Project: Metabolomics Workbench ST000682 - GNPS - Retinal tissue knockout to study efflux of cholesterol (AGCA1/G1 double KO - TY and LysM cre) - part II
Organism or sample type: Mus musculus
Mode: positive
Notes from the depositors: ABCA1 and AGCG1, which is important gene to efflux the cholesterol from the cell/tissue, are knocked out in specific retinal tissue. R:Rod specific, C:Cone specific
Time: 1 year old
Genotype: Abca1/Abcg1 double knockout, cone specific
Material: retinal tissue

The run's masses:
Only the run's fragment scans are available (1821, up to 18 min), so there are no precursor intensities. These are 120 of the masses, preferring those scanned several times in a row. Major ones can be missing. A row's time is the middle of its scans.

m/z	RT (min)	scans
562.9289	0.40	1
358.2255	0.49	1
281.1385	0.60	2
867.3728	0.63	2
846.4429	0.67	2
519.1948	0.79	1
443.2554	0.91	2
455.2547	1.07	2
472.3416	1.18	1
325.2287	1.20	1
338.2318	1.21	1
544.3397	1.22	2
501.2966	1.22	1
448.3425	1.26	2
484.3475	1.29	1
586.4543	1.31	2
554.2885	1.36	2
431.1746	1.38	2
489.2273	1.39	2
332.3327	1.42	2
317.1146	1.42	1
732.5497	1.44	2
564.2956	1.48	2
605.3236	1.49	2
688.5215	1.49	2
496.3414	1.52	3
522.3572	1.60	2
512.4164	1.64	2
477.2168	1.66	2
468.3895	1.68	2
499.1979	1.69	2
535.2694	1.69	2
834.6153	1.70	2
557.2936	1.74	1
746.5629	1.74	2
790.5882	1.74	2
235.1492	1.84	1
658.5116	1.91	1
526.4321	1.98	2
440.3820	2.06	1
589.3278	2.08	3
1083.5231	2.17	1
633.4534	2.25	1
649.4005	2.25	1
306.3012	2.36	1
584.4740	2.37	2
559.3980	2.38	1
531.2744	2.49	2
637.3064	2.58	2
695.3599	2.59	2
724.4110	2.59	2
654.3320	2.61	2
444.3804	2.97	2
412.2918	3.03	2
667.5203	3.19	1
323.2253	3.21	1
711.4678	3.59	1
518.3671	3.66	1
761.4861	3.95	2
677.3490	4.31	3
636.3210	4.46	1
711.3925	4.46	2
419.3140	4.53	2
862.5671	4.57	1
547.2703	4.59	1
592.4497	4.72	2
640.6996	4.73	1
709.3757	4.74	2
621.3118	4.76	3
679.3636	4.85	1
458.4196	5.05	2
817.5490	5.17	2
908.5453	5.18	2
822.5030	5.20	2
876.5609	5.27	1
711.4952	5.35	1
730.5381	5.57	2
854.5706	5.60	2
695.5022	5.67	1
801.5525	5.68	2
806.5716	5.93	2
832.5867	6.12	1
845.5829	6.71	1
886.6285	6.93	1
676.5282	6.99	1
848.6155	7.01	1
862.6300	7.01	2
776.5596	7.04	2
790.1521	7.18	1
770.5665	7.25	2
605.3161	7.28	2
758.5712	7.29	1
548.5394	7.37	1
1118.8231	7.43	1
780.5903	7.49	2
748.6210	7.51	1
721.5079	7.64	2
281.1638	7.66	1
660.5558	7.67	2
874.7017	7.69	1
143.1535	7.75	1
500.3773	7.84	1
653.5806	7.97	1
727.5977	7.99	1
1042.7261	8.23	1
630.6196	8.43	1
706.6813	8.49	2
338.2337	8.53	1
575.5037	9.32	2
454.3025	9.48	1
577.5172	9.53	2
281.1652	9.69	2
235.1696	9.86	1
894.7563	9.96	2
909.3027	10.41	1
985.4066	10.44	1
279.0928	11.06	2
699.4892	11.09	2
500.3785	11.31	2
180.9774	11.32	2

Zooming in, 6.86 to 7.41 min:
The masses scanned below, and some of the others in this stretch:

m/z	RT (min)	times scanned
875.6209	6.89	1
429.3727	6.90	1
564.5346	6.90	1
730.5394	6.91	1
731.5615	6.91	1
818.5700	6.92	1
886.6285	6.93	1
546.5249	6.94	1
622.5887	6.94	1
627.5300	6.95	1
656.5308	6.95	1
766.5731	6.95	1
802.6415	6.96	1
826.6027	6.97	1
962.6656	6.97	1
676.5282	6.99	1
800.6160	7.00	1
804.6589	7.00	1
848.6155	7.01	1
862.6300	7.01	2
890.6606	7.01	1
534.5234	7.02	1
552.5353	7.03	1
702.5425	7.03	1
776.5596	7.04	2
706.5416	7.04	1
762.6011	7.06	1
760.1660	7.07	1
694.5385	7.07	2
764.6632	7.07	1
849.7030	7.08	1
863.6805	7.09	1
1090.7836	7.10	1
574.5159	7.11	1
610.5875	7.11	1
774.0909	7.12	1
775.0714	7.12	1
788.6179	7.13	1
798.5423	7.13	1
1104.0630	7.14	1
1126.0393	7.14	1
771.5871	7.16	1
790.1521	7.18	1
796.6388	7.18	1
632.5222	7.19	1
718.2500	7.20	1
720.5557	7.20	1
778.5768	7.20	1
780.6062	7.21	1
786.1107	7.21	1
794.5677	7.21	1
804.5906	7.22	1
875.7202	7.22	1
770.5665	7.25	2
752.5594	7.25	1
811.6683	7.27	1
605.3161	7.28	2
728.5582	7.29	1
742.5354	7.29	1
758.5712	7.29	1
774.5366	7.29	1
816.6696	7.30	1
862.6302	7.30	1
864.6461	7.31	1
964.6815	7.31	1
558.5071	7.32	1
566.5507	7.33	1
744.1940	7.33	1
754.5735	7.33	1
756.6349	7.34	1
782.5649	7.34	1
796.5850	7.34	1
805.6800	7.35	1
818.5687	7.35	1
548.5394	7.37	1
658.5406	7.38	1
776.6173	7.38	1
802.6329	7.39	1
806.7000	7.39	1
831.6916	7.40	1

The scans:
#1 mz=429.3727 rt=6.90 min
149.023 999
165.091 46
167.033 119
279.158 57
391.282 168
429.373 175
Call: Composition C29H49O2+; not identified further. This scan alone may not settle the call. Much of the strong signal is not assigned to this ion.

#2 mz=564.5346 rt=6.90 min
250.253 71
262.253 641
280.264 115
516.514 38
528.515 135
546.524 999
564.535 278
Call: Tentatively the lipid Cer 36:2;O2 (C36H69NO3, [M+H]+). Confidence 0.58.
Annotated peaks:
  564.535: C36H70NO3+ (precursor)
  546.524: C36H68NO2+ (H2O lost)
  528.515: C36H66NO+ (2 H2O lost)
  280.264: C18H34NO+
  262.253: C18H32N+
  250.253: C17H32N+

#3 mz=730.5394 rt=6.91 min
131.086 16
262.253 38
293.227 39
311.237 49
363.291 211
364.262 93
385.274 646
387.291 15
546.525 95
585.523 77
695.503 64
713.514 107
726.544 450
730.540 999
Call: Lipid: DG 22:6_22:6 (C47H68O5, [M+NH4]+). Double-bond positions are not determined.
Annotated peaks:
  730.540: C47H72NO5+ (precursor)
  713.514: C47H69O5+ (NH3 lost)
  695.503: C47H67O4+ (H2O + NH3 lost)
  385.274: C25H37O3+
  364.262: C25H34NO+
  363.291: C23H39O3+
  311.237: C22H31O+
  293.227: C22H29+
  262.253: C18H32N+

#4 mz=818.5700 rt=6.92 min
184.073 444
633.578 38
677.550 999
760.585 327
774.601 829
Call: Composition C47H81NO8P+; not identified further. Confidence 0.98.
Annotated peaks:
  677.550: C45H73O4+
  184.073: C5H15NO4P+

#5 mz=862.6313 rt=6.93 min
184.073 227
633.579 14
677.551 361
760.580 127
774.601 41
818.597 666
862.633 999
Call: Tentative composition C50H89NO8P+. This scan alone may not settle the call. Confidence 0.70.
Annotated peaks:
  862.633: C50H89NO8P+ (precursor)
  184.073: C5H15NO4P+

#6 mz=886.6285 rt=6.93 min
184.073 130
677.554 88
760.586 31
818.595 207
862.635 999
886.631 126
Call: Tentative composition C52H89NO8P+. This scan alone may not settle the call.

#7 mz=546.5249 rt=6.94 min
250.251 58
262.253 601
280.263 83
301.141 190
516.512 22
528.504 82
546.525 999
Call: Comes out with scan 2, and the two masses fit one molecule, C36H69NO3, as [M+H]+ there and [M+H-H2O]+ here. Tentatively the lipid Cer 36:2;O2 (C36H69NO3, [M+H-H2O]+). Confidence 0.54.
Annotated peaks:
  546.525: C36H68NO2+ (precursor)
  280.263: C18H34NO+
  262.253: C18H32N+

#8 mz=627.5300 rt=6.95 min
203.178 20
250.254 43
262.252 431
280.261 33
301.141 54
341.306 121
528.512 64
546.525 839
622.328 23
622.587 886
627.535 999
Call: Reads as inorganic or metal-containing ion. Confidence 0.80.

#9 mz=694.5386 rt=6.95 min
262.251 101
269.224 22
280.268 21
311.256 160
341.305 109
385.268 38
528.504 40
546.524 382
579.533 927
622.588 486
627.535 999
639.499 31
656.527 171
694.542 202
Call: Tentative composition C37H77NO8P+.

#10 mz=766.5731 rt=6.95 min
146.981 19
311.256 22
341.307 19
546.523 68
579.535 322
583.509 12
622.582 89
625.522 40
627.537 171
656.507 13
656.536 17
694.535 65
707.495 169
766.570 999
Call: Tentatively the lipid PC O-34:2 (C42H82NO7P, [M+Na]+). Confidence 0.51.
Annotated peaks:
  766.570: C42H82NNaO7P+ (precursor)
  707.495: C39H73NaO7P+ (C3H9N lost)
  627.537: C41H71O4+
  625.522: C41H69O4+
  341.307: C21H41O3+
  146.981: C2H5NaO4P+

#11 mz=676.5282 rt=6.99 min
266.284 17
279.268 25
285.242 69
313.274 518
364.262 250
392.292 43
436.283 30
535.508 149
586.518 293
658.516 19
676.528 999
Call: [M+H]+ of C37H74NO7P. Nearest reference: PE O-32:1; the fit is partial. Sum composition; the individual chains are not resolved.
Annotated peaks:
  676.528: C37H75NO7P+ (precursor)
  392.292: C20H43NO4P+
  313.274: C19H37O3+
  285.242: C17H33O3+
  266.284: C18H36N+

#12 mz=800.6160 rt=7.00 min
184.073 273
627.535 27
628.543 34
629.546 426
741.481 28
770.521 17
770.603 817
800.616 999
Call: Ion C45H87NO8P+, likely [M+H]+ of C45H86NO8P; structure open. Confidence 0.90.
Annotated peaks:
  800.616: C45H87NO8P+ (precursor)
  770.603: C44H85NO7P+ (CH2O lost)
  628.543: C37H75NO4P+
  184.073: C5H15NO4P+

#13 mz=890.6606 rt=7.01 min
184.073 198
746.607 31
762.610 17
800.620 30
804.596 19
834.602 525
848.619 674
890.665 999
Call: Tentative composition C52H93NO8P+. This scan alone may not settle the call. Confidence 0.60.
Annotated peaks:
  890.665: C52H93NO8P+ (precursor)
  848.619: C49H87NO8P+ (C3H6 lost)
  834.602: C48H85NO8P+ (C4H8 lost)
  184.073: C5H15NO4P+

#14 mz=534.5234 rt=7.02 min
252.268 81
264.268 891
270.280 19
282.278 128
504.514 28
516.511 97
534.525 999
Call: Composition C35H68NO2+; not identified further. Confidence 1.00.
Annotated peaks:
  534.525: C35H68NO2+ (precursor)
  282.278: C18H36NO+
  264.268: C18H34N+
  252.268: C17H34N+

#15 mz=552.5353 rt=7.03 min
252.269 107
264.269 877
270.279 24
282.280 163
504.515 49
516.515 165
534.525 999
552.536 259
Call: [M+H]+ of Cer 18:1;O2/17:0, C35H69NO3 (rule-based lipid annotation).
Annotated peaks:
  552.536: C35H70NO3+ (precursor)
  534.525: C35H68NO2+ (H2O lost)
  516.515: C35H66NO+ (2 H2O lost)
  504.515: C34H66NO+ (CH4O2 lost)
  282.280: C18H36NO+
  264.269: C18H34N+
  252.269: C17H34N+

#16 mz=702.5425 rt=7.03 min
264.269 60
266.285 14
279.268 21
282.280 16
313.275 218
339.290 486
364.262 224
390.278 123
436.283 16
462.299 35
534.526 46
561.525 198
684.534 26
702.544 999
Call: Ion C39H77NO7P+, likely [M+H]+ of C39H76NO7P; structure open. Confidence 0.99.
Annotated peaks:
  702.544: C39H77NO7P+ (precursor)
  684.534: C39H75NO6P+ (H2O lost)
  561.525: C37H69O3+
  534.526: C35H68NO2+
  462.299: C23H45NO6P+
  390.278: C20H41NO4P+
  339.290: C21H39O3+
  313.275: C19H37O3+
  279.268: C19H35O+
  264.269: C18H34N+

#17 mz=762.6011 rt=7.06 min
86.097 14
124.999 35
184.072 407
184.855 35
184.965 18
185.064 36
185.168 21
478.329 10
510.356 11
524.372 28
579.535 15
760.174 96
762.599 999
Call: [M+H]+ of PC 34:0, C42H84NO8P (rule-based lipid annotation). Sum composition; the individual chains are not resolved.
Annotated peaks:
  762.599: C42H85NO8P+ (precursor)
  524.372: C26H55NO7P+
  184.072: C5H15NO4P+
  124.999: C2H6O4P+

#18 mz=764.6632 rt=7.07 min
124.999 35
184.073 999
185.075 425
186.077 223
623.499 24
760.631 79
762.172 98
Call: Tentatively the lipid SM 37:0;O2 (C42H87N2O6P, [M+NH4]+). Confidence 0.61.

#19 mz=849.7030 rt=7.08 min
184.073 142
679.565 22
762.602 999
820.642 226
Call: Tentatively the lipid PC 39:0 (C47H94NO8P, [M+NH4]+). Confidence 0.63.
Annotated peaks:
  762.602: C42H85NO8P+ (C5H13N lost)
  184.073: C5H15NO4P+

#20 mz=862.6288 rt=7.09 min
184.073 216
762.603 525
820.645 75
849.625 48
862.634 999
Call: Ion C50H89NO8P+, likely [M+H]+ of C50H88NO8P; structure open. Confidence 0.91. Class: Glycerophospholipids.
Annotated peaks:
  862.634: C50H89NO8P+ (precursor)
  184.073: C5H15NO4P+

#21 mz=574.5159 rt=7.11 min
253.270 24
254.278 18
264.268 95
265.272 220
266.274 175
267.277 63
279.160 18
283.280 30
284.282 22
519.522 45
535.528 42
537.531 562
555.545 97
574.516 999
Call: Appears at about the same time as scan 15, and together they fit one molecule, C35H69NO3, as [M+H]+ there and [M+Na]+ here. The ion is then C35H69NNaO3+.

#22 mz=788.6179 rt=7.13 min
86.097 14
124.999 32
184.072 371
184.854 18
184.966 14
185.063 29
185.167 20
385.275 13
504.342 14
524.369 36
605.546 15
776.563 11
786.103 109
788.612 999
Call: PC 36:1, C44H86NO8P, [M+H]+; phosphatidylcholine by its class-specific fragments.
Annotated peaks:
  788.612: C44H87NO8P+ (precursor)
  524.369: C26H55NO7P+
  124.999: C2H6O4P+

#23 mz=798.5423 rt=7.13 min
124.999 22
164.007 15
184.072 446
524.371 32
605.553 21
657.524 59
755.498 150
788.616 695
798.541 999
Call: Composition C45H78NNaO7P+; not identified further. This ion alone may not settle the call.

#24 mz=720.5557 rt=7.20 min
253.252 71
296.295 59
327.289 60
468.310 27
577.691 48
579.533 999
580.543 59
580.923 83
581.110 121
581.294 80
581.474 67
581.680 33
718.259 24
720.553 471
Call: Lipid: PE 34:0 (C39H78NO8P, [M+H]+).
Annotated peaks:
  720.553: C39H79NO8P+ (precursor)
  579.533: C37H71O4+
  327.289: C20H39O3+
  296.295: C19H38NO+
  253.252: C17H33O+

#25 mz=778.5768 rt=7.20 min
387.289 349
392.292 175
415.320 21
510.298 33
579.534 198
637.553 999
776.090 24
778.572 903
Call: Composition C45H81NO7P+; not identified further.

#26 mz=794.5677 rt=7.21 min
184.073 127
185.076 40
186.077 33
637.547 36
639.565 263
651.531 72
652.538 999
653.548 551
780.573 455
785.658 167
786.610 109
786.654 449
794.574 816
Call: Tentative composition C45H81NO8P+.

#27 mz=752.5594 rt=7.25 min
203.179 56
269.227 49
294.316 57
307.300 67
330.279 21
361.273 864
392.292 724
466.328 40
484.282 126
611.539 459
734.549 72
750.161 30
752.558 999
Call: [M+H]+ of PE O-38:5, C43H78NO7P. Confidence 0.99.
Annotated peaks:
  752.558: C43H79NO7P+ (precursor)
  734.549: C43H77NO6P+ (H2O lost)
  611.539: C41H71O3+
  484.282: C25H43NO6P+
  466.328: C23H49NO6P+
  392.292: C20H43NO4P+
  361.273: C23H37O3+
  307.300: C21H39O+
  294.316: C20H40N+
  269.227: C20H29+
  203.179: C15H23+

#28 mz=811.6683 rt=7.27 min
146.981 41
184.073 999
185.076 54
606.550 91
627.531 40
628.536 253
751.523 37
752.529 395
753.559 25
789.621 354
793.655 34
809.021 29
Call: Ion C47H92N2O6P+, likely [M+H]+ of C47H91N2O6P; structure open.

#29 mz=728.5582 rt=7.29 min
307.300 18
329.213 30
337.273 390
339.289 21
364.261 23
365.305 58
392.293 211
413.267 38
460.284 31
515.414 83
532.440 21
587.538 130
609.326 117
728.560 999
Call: Composition C41H79NO7P+; not identified further. Confidence 0.99. Class: Glycerophospholipids.
Annotated peaks:
  728.560: C41H79NO7P+ (precursor)
  587.538: C39H71O3+
  460.284: C23H43NO6P+
  413.267: C19H42O7P+
  365.305: C23H41O3+
  364.261: C18H39NO4P+
  339.289: C21H39O3+
  337.273: C21H37O3+
  307.300: C21H39O+

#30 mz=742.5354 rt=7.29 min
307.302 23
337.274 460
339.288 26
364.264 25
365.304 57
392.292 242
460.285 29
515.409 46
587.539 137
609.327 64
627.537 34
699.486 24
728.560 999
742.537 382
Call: Composition C39H78NNaO8P+; not identified further. This scan alone may not settle the call.

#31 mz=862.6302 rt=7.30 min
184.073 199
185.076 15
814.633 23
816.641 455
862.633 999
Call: Tentative composition C50H89NO8P+.

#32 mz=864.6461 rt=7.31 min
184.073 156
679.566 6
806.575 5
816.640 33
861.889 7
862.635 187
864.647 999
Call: PC 42:5, C50H90NO8P, [M+H]+; phosphatidylcholine by its class-specific fragments. Only the total of carbons and double bonds is known.
Annotated peaks:
  864.647: C50H91NO8P+ (precursor)
  184.073: C5H15NO4P+

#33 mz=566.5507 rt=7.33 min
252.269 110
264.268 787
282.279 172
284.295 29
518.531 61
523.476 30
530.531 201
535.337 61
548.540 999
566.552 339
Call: [M+H]+ of Cer 18:1;O2/18:0, C36H71NO3 (rule-based lipid annotation).
Annotated peaks:
  566.552: C36H72NO3+ (precursor)
  548.540: C36H70NO2+ (H2O lost)
  530.531: C36H68NO+ (2 H2O lost)
  518.531: C35H68NO+ (CH4O2 lost)
  282.279: C18H36NO+
  264.268: C18H34N+
  252.269: C17H34N+

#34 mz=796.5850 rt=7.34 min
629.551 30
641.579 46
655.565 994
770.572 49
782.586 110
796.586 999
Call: PE 40:4, C45H82NO8P, [M+H]+; phosphatidylethanolamine by its class-specific fragments. Sum composition; the individual chains are not resolved.
Annotated peaks:
  796.586: C45H83NO8P+ (precursor)
  770.572: C43H81NO8P+ (C2H2 lost)
  655.565: C43H75O4+

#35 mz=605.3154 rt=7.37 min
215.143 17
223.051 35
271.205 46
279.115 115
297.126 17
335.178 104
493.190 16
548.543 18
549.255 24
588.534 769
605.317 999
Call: Composition C33H51O6P2+; not identified further.

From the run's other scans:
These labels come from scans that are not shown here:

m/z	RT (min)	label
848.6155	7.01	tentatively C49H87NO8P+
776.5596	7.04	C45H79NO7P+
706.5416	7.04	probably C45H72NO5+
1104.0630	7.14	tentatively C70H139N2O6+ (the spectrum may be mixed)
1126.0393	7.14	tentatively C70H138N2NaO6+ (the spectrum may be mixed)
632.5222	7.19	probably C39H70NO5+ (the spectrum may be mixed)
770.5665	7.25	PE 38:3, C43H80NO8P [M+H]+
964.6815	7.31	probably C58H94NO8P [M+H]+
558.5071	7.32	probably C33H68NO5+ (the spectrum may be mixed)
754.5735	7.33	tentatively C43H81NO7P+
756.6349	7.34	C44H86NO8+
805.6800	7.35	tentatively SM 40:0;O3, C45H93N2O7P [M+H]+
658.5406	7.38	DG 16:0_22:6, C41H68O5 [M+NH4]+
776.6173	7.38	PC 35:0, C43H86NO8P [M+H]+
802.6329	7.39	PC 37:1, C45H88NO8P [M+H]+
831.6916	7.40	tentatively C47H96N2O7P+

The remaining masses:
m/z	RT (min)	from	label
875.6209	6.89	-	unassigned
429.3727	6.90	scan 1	probably C29H49O2+ (the spectrum may be mixed)
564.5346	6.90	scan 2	tentatively Cer 36:2;O2, C36H69NO3 [M+H]+
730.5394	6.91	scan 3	DG 22:6_22:6, C47H68O5 [M+NH4]+
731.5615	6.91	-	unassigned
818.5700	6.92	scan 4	C47H81NO8P+
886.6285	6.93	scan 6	tentatively C52H89NO8P+
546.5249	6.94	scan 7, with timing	probably [M+H-H2O]+ of the molecule that gives 564.5346 (tentatively Cer 36:2;O2)
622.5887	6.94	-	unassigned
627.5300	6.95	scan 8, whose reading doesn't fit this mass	unassigned
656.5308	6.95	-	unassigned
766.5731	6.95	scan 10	tentatively PC O-34:2, C42H82NO7P [M+Na]+
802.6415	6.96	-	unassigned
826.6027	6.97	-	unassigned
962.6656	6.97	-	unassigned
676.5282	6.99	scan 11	tentatively PE O-32:1 or an isomer, C37H74NO7P [M+H]+
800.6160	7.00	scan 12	probably C45H86NO8P [M+H]+
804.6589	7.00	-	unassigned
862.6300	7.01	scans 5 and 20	probably C50H88NO8P [M+H]+
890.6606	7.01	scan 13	tentatively C52H93NO8P+
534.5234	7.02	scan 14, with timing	probably [M+H-H2O]+ of the molecule that gives 552.5353 (Cer 18:1;O2/17:0)
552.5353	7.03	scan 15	Cer 18:1;O2/17:0, C35H69NO3 [M+H]+
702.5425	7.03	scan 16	probably C39H76NO7P [M+H]+
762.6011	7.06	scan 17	PC 34:0, C42H84NO8P [M+H]+
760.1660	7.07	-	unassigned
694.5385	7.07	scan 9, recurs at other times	tentatively C37H77NO8P+ (perhaps background, or a peak's tail)
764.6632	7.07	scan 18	tentatively SM 37:0;O2, C42H87N2O6P [M+NH4]+
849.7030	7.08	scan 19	tentatively PC 39:0, C47H94NO8P [M+NH4]+
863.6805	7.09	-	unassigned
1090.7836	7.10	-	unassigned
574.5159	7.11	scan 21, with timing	probably [M+Na]+ of the molecule that gives 552.5353 (Cer 18:1;O2/17:0)
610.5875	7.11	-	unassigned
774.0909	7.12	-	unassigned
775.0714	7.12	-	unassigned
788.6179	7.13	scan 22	PC 36:1, C44H86NO8P [M+H]+
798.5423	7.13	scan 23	probably C45H78NNaO7P+
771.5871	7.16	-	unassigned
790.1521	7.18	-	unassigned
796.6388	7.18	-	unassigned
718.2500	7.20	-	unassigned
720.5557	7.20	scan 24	PE 34:0, C39H78NO8P [M+H]+
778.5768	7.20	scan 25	probably C45H81NO7P+
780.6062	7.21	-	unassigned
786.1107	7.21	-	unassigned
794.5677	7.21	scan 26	tentatively C45H81NO8P+
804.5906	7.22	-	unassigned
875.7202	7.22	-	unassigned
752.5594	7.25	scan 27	PE O-38:5, C43H78NO7P [M+H]+
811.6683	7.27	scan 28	probably C47H91N2O6P [M+H]+
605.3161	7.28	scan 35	probably C33H51O6P2+
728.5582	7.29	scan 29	C41H79NO7P+
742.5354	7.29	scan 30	probably C39H78NNaO8P+
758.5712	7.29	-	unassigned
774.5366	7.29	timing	probably [M+Na]+ of the molecule that gives 752.5594 (PE O-38:5)
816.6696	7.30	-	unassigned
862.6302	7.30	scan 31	tentatively C50H89NO8P+
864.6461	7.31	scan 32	PC 42:5, C50H90NO8P [M+H]+
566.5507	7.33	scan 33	Cer 18:1;O2/18:0, C36H71NO3 [M+H]+
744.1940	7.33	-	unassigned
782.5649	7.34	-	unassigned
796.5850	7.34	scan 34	PE 40:4, C45H82NO8P [M+H]+
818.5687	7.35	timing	probably [M+Na]+ of the molecule that gives 796.5850 (PE 40:4)
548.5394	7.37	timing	probably [M+H-H2O]+ of the molecule that gives 566.5507 (Cer 18:1;O2/18:0)
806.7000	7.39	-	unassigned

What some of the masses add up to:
- At 6.90 min, 2 masses probably come from one molecule, tentatively Cer 36:2;O2 (C36H69NO3): 564.5346 [M+H]+ and 546.5249 [M+H-H2O]+.
- At 7.03 min, 3 masses probably come from one molecule, Cer 18:1;O2/17:0 (C35H69NO3): 552.5353 [M+H]+, 574.5159 [M+Na]+ and 534.5234 [M+H-H2O]+.
- At 7.25 min, 2 masses probably come from one molecule, PE O-38:5 (C43H78NO7P): 752.5594 [M+H]+ and 774.5366 [M+Na]+.
- At 7.33 min, 2 masses probably come from one molecule, Cer 18:1;O2/18:0 (C36H71NO3): 566.5507 [M+H]+ and 548.5394 [M+H-H2O]+.
- At 7.34 min, 2 masses probably come from one molecule, PE 40:4 (C45H82NO8P): 796.5850 [M+H]+ and 818.5687 [M+Na]+.